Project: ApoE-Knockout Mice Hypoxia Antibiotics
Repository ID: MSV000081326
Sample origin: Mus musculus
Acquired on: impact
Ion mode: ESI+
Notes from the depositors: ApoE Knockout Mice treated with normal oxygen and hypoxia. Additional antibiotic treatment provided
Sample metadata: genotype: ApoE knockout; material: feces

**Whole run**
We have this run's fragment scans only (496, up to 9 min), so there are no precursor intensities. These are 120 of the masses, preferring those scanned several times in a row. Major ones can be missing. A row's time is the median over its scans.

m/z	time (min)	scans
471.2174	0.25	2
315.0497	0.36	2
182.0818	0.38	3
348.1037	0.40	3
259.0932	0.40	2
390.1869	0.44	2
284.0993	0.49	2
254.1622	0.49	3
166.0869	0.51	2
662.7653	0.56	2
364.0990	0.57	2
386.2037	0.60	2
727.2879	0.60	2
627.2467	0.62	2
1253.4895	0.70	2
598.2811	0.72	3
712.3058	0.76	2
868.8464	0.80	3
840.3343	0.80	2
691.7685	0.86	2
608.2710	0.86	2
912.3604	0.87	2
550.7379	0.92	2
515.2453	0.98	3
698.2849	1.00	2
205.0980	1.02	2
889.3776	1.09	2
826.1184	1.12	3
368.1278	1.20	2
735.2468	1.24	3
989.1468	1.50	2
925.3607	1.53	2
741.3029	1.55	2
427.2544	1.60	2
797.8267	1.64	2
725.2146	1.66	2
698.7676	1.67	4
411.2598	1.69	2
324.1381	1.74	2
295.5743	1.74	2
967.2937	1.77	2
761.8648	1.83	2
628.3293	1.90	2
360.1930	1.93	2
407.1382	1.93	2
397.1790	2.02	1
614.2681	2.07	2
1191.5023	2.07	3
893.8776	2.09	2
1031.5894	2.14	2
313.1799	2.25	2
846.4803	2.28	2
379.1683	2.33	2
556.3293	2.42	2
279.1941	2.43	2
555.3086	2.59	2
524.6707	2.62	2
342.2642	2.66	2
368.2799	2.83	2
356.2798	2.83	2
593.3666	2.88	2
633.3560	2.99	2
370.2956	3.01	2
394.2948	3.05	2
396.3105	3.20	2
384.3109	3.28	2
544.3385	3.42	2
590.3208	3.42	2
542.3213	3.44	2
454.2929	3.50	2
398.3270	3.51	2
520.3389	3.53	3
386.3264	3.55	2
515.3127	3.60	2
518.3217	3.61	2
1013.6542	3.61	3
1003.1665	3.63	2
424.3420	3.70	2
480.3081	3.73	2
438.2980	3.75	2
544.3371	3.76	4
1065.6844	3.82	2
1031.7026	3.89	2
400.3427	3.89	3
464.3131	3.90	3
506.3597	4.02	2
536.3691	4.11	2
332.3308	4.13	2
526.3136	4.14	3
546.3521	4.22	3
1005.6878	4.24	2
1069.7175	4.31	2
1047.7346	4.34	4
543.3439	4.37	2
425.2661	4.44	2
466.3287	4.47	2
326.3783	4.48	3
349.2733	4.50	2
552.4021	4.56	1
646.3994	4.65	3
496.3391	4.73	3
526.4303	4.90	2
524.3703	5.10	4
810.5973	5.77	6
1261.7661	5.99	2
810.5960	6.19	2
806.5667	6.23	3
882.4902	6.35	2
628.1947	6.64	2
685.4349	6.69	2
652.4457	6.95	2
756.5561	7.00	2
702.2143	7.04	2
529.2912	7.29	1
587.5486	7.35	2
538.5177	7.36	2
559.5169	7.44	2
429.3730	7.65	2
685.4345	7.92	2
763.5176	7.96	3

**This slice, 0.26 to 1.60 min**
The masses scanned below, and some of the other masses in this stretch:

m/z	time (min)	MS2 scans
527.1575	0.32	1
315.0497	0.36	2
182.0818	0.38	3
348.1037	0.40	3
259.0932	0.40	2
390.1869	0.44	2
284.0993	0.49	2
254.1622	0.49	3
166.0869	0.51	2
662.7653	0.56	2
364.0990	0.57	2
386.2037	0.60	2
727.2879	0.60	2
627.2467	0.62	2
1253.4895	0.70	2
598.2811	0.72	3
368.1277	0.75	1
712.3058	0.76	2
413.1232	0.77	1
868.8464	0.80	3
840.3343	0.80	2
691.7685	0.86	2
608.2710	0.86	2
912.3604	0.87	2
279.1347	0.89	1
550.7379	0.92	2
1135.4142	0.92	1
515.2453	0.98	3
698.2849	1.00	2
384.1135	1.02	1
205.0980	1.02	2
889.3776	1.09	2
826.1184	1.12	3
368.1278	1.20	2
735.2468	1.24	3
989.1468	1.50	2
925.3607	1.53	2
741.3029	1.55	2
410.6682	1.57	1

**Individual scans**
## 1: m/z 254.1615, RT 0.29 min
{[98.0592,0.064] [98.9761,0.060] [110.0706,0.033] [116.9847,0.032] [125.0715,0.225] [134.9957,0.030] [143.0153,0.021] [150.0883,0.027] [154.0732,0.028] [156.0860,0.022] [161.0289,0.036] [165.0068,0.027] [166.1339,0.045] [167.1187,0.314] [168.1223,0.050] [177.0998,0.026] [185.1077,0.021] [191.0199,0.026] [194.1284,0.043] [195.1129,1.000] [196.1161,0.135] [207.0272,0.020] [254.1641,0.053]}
Assigned product ions: 195.1129 C10H15N2O2+, 167.1187 C9H15N2O+. Tentatively Verpacamide A, NC(N)=NCCCC1NC(=O)C2CCCN2C1=O or a related isomer (C11H19N5O2, [M+H]+). Likely class: Carboxylic acids and derivatives.

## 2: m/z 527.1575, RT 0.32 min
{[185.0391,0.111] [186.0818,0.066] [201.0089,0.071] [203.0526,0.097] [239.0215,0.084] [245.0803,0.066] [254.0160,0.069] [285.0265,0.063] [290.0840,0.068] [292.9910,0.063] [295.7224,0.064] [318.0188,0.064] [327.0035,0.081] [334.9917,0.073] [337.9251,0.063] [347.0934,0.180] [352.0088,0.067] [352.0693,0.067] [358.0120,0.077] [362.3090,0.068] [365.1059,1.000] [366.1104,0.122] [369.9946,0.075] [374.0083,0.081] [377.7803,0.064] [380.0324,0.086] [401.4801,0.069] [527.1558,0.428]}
Mass differences fit C6H10O5 to 365.1059, C6H12O6 to 347.0934. Fragments: 347.0934 C12H20NaO10+, 245.0803 C14H13O4+, 203.0526 C6H12NaO6+. C18H32NaO16+; most likely C18H32O16 as [M+Na]+. No structure assigned. Likely class: Organooxygen compounds.

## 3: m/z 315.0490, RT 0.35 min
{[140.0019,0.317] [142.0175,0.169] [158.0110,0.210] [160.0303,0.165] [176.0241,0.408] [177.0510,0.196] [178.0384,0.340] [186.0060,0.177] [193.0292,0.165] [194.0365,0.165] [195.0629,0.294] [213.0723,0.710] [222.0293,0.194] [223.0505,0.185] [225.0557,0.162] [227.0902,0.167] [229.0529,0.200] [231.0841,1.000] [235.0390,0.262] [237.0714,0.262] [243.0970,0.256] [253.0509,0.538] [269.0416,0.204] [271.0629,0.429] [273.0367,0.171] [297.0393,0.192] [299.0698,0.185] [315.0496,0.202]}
Mass differences fit H2O to 297.0393, C2H2O to 273.0367, CH2O2 to 269.0416. The ion is C16H11O7+. A better scan would help confirm this. Much of the strong signal is not assigned to this ion.

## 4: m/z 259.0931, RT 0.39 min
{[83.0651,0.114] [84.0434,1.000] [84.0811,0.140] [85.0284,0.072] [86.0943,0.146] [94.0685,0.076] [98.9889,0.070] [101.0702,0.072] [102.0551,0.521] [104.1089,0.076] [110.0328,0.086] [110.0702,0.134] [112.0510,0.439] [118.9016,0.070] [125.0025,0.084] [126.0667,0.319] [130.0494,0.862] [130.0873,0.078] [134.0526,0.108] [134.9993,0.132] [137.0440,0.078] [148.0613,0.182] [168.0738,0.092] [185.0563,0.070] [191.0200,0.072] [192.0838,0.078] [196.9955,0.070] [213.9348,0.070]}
Mass differences fit C5H7NO3 to 130.0494. Fragment formulas: 130.0494 C5H8NO3+, 102.0551 C4H8NO2+, 84.0434 C4H6NO+. Best ion formula, uncertain: C10H15N2O6+. Likely class: Carboxylic acids and derivatives.

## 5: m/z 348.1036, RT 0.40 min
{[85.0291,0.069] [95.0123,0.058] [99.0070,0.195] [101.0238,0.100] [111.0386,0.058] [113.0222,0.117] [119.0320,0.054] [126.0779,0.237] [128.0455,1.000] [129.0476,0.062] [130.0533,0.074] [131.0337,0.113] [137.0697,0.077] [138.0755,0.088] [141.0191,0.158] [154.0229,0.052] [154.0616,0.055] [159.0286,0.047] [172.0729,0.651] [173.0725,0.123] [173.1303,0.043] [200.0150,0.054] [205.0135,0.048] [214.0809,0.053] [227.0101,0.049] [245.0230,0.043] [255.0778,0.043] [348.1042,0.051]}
Mass differences fit C6H8O6 to 172.0729. Assigned product ions: 141.0191 C6H5O4+, 131.0337 C5H7O4+, 128.0455 C4H6N3O2+, 113.0222 C5H5O3+, 101.0238 C4H5O3+, 99.0070 C4H3O3+. [M+H]+ of C12H17N3O9; probably Cc1ncc([N+](=O)[O-])n1CCOC1OC(C(=O)O)C(O)C(O)C1O or a near isomer. Likely class: Organooxygen compounds.

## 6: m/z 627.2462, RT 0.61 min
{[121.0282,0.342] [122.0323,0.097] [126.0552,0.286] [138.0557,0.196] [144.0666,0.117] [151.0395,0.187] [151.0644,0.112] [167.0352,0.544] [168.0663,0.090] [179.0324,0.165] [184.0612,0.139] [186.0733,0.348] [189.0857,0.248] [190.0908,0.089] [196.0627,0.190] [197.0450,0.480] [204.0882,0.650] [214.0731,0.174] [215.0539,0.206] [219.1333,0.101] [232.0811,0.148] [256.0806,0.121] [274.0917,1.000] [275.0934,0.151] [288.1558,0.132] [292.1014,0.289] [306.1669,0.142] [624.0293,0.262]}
Fragments with one fitting formula: 138.0557 C7H8NO2+. Formula: undetermined. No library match.

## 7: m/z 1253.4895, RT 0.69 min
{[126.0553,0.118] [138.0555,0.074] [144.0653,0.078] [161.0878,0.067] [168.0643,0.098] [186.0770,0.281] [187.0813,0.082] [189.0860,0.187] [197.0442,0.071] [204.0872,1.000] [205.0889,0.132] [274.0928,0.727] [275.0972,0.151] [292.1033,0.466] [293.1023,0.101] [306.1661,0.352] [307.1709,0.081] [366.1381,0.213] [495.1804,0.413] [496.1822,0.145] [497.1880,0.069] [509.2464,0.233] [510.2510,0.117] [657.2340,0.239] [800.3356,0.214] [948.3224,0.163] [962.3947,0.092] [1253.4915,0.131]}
Fragments with one fitting formula: 144.0653 C6H10NO3+, 138.0555 C7H8NO2+, 126.0553 C6H8NO2+. Formula: undetermined. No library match.

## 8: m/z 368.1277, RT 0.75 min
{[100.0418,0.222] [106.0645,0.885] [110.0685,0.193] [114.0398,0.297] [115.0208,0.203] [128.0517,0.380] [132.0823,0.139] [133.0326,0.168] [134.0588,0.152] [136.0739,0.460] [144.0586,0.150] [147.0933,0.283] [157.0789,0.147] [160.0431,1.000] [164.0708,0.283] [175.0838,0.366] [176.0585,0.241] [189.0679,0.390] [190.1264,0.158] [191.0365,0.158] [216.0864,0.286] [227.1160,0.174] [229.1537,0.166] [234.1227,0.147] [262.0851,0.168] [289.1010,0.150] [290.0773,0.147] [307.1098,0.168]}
Fragment formulas: 160.0431 C6H10NO2S+, 106.0645 C7H8N+. C16H22N3O5S+; most likely C16H21N3O5S as [M+H]+. No structure assigned. Likely class: Carboxylic acids and derivatives.
Candidates for C16H21N3O5S [M+H]+, with the chance of each:
  CC1(C)SC(C(NC(=O)C(N)c2ccccc2)C(=O)O)NC1C(=O)O: 53%
  none of these: 47%

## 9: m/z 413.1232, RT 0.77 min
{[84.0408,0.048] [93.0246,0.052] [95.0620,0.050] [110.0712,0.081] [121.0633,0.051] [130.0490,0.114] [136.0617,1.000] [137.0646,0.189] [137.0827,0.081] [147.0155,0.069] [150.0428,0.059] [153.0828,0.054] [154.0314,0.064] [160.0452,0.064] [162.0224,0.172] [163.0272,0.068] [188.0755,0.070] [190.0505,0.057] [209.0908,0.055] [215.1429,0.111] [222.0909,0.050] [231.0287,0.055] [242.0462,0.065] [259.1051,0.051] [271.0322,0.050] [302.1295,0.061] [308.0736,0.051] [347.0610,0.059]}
C15H21N6O6S+; most likely C15H20N6O6S as [M+H]+. No structure assigned. Likely class: 5'-deoxyribonucleosides. A better scan would help confirm this.
Candidates for C15H20N6O6S [M+H]+, with the chance of each:
  CC(=O)NC(CSCC1OC(n2cnc3c(N)ncnc32)C(O)C1O)C(=O)O (in silico): 16%
  none of these: 84%

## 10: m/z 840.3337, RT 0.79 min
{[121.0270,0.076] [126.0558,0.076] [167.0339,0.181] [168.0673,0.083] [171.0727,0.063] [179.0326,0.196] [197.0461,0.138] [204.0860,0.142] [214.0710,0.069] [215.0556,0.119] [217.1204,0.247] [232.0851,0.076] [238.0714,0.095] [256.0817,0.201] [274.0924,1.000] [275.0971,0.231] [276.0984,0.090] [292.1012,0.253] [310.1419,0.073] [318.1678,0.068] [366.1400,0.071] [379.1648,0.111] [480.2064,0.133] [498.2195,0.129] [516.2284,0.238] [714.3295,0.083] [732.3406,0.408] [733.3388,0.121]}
Mass differences fit C12H20O10 to 516.2284. Fragments with one fitting formula: 126.0558 C6H8NO2+. Formula: undetermined. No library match.

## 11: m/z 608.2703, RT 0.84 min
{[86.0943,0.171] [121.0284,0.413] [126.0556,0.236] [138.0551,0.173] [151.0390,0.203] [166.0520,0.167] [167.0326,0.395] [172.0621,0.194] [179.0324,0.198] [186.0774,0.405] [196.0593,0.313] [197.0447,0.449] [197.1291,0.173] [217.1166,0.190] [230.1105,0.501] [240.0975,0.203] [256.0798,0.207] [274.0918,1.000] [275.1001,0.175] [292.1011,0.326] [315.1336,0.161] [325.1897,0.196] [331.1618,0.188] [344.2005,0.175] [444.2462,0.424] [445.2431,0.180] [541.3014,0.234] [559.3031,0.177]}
Fragments with one fitting formula: 126.0556 C6H8NO2+. Formula: undetermined. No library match.

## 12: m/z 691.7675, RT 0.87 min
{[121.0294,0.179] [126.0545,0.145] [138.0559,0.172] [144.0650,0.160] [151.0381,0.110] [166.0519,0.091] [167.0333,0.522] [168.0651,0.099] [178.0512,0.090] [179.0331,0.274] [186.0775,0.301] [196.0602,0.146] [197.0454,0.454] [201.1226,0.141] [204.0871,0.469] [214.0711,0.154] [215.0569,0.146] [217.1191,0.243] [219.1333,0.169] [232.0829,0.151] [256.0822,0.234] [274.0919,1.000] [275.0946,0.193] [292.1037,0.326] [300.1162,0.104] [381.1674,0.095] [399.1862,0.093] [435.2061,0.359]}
Fragments with one fitting formula: 144.0650 C6H10NO3+, 138.0559 C7H8NO2+. Formula: undetermined. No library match.

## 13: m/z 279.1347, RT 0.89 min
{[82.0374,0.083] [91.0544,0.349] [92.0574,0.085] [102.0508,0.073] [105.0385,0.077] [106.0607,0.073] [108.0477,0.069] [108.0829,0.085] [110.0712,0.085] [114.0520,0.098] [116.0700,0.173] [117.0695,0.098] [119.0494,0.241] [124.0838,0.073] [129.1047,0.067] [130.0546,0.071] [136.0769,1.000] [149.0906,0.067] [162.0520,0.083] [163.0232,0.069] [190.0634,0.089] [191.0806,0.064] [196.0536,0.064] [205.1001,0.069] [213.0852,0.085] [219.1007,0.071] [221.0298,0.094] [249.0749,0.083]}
Best ion formula, uncertain: C14H19N2O4+.

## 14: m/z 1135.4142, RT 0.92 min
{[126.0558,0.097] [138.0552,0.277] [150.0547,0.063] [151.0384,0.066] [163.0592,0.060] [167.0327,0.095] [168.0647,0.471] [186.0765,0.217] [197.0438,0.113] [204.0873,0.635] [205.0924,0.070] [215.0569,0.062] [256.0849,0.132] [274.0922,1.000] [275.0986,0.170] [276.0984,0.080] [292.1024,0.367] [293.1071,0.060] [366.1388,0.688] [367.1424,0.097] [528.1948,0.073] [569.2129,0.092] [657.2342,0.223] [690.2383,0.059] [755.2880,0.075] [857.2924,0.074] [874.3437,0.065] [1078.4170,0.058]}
Fragments with one fitting formula: 126.0558 C6H8NO2+. Formula: undetermined. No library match.

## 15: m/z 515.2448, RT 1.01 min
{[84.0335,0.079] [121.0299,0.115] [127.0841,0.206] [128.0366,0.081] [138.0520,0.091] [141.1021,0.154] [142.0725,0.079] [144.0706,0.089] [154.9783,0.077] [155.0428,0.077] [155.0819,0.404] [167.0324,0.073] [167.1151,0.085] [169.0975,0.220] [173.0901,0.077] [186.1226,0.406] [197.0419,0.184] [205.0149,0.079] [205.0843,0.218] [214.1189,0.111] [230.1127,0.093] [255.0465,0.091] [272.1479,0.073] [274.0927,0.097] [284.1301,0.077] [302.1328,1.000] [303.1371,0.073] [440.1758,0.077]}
C21H35N6O9+; most likely C21H34N6O9 as [M+H]+. No structure assigned. Likely class: Carboxylic acids and derivatives. A better scan would help confirm this.
Candidates for C21H34N6O9 [M+H]+, with the chance of each:
  CC(C)C(NC(=O)C(N)CC(N)=O)C(=O)N1CCCC1C(=O)NCC(=O)NC(CCC(=O)O)C(=O)O (in silico): 17%
  none of these: 83%

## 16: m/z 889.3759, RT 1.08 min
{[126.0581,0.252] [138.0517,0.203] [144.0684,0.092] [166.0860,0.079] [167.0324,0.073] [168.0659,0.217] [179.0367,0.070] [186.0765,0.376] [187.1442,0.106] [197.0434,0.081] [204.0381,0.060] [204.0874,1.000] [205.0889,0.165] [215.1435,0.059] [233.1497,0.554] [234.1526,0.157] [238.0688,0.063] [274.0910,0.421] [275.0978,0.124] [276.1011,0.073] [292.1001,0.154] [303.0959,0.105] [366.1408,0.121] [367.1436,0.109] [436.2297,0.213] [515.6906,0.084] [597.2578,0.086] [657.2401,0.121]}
Fragment formulas: 274.0910 C11H16NO7+, 233.1497 C10H21N2O4+, 204.0874 C8H14NO5+, 186.0765 C8H12NO4+. Best ion formula, uncertain: C35H61N4O22+.

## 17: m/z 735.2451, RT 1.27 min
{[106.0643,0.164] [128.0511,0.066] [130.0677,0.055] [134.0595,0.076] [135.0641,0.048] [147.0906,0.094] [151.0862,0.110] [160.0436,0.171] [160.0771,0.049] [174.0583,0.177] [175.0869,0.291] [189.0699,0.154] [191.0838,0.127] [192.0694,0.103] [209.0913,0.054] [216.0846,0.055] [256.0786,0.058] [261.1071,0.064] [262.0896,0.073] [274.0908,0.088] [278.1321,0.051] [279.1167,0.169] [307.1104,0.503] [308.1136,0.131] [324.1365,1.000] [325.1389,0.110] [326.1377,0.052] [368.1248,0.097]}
Assigned product ions: 175.0869 C10H11N2O+, 174.0583 C7H12NO2S+, 160.0436 C6H10NO2S+. Best ion formula, uncertain: C32H43N6O10S2+. Likely class: Carboxylic acids and derivatives.

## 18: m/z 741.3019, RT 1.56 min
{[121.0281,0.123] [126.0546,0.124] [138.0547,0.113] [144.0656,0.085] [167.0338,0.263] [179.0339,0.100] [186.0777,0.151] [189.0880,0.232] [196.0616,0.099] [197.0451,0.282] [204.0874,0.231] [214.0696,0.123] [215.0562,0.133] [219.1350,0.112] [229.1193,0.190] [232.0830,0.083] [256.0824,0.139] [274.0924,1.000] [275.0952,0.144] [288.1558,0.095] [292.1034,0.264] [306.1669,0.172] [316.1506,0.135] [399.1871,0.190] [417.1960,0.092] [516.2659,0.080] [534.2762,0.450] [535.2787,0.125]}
Fragments with one fitting formula: 144.0656 C6H10NO3+. Candidate ion formulas, none certain: C29H49N4O18+ 0.09. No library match.

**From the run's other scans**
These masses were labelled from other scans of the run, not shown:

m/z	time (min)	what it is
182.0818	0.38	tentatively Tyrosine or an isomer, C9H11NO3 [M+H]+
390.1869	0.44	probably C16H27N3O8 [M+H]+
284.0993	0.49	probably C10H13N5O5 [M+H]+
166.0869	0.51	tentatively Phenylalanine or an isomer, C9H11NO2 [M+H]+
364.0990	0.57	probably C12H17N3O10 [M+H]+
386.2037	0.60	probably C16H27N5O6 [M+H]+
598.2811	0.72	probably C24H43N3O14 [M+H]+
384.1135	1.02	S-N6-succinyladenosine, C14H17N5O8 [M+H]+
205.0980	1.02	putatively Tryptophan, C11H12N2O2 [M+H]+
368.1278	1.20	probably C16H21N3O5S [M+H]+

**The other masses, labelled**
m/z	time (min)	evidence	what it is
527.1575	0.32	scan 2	probably C18H32O16 [M+Na]+
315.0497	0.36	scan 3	probably C16H11O7+ (the spectrum may be mixed)
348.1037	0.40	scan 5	likely Cc1ncc([N+](=O)[O-])n1CCOC1OC(C(=O)O)C(O)C(O)C1O or an isomer, C12H17N3O9 [M+H]+
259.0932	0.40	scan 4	tentatively C10H15N2O6+
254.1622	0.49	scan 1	tentatively Verpacamide A or an isomer, C11H19N5O2 [M+H]+
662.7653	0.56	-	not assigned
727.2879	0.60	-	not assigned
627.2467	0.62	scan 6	not assigned
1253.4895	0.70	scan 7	not assigned
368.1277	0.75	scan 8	probably C16H21N3O5S [M+H]+
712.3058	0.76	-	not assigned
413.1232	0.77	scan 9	probably C15H20N6O6S [M+H]+
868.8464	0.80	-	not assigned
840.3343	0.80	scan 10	not assigned
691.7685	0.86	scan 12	not assigned
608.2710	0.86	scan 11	not assigned
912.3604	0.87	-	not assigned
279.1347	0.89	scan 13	tentatively C14H19N2O4+
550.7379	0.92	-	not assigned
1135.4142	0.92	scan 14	not assigned
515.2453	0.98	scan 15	probably C21H34N6O9 [M+H]+
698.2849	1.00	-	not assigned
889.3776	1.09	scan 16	tentatively C35H61N4O22+
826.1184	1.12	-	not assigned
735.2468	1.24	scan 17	tentatively C32H43N6O10S2+
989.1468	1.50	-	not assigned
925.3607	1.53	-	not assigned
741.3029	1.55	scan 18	not assigned
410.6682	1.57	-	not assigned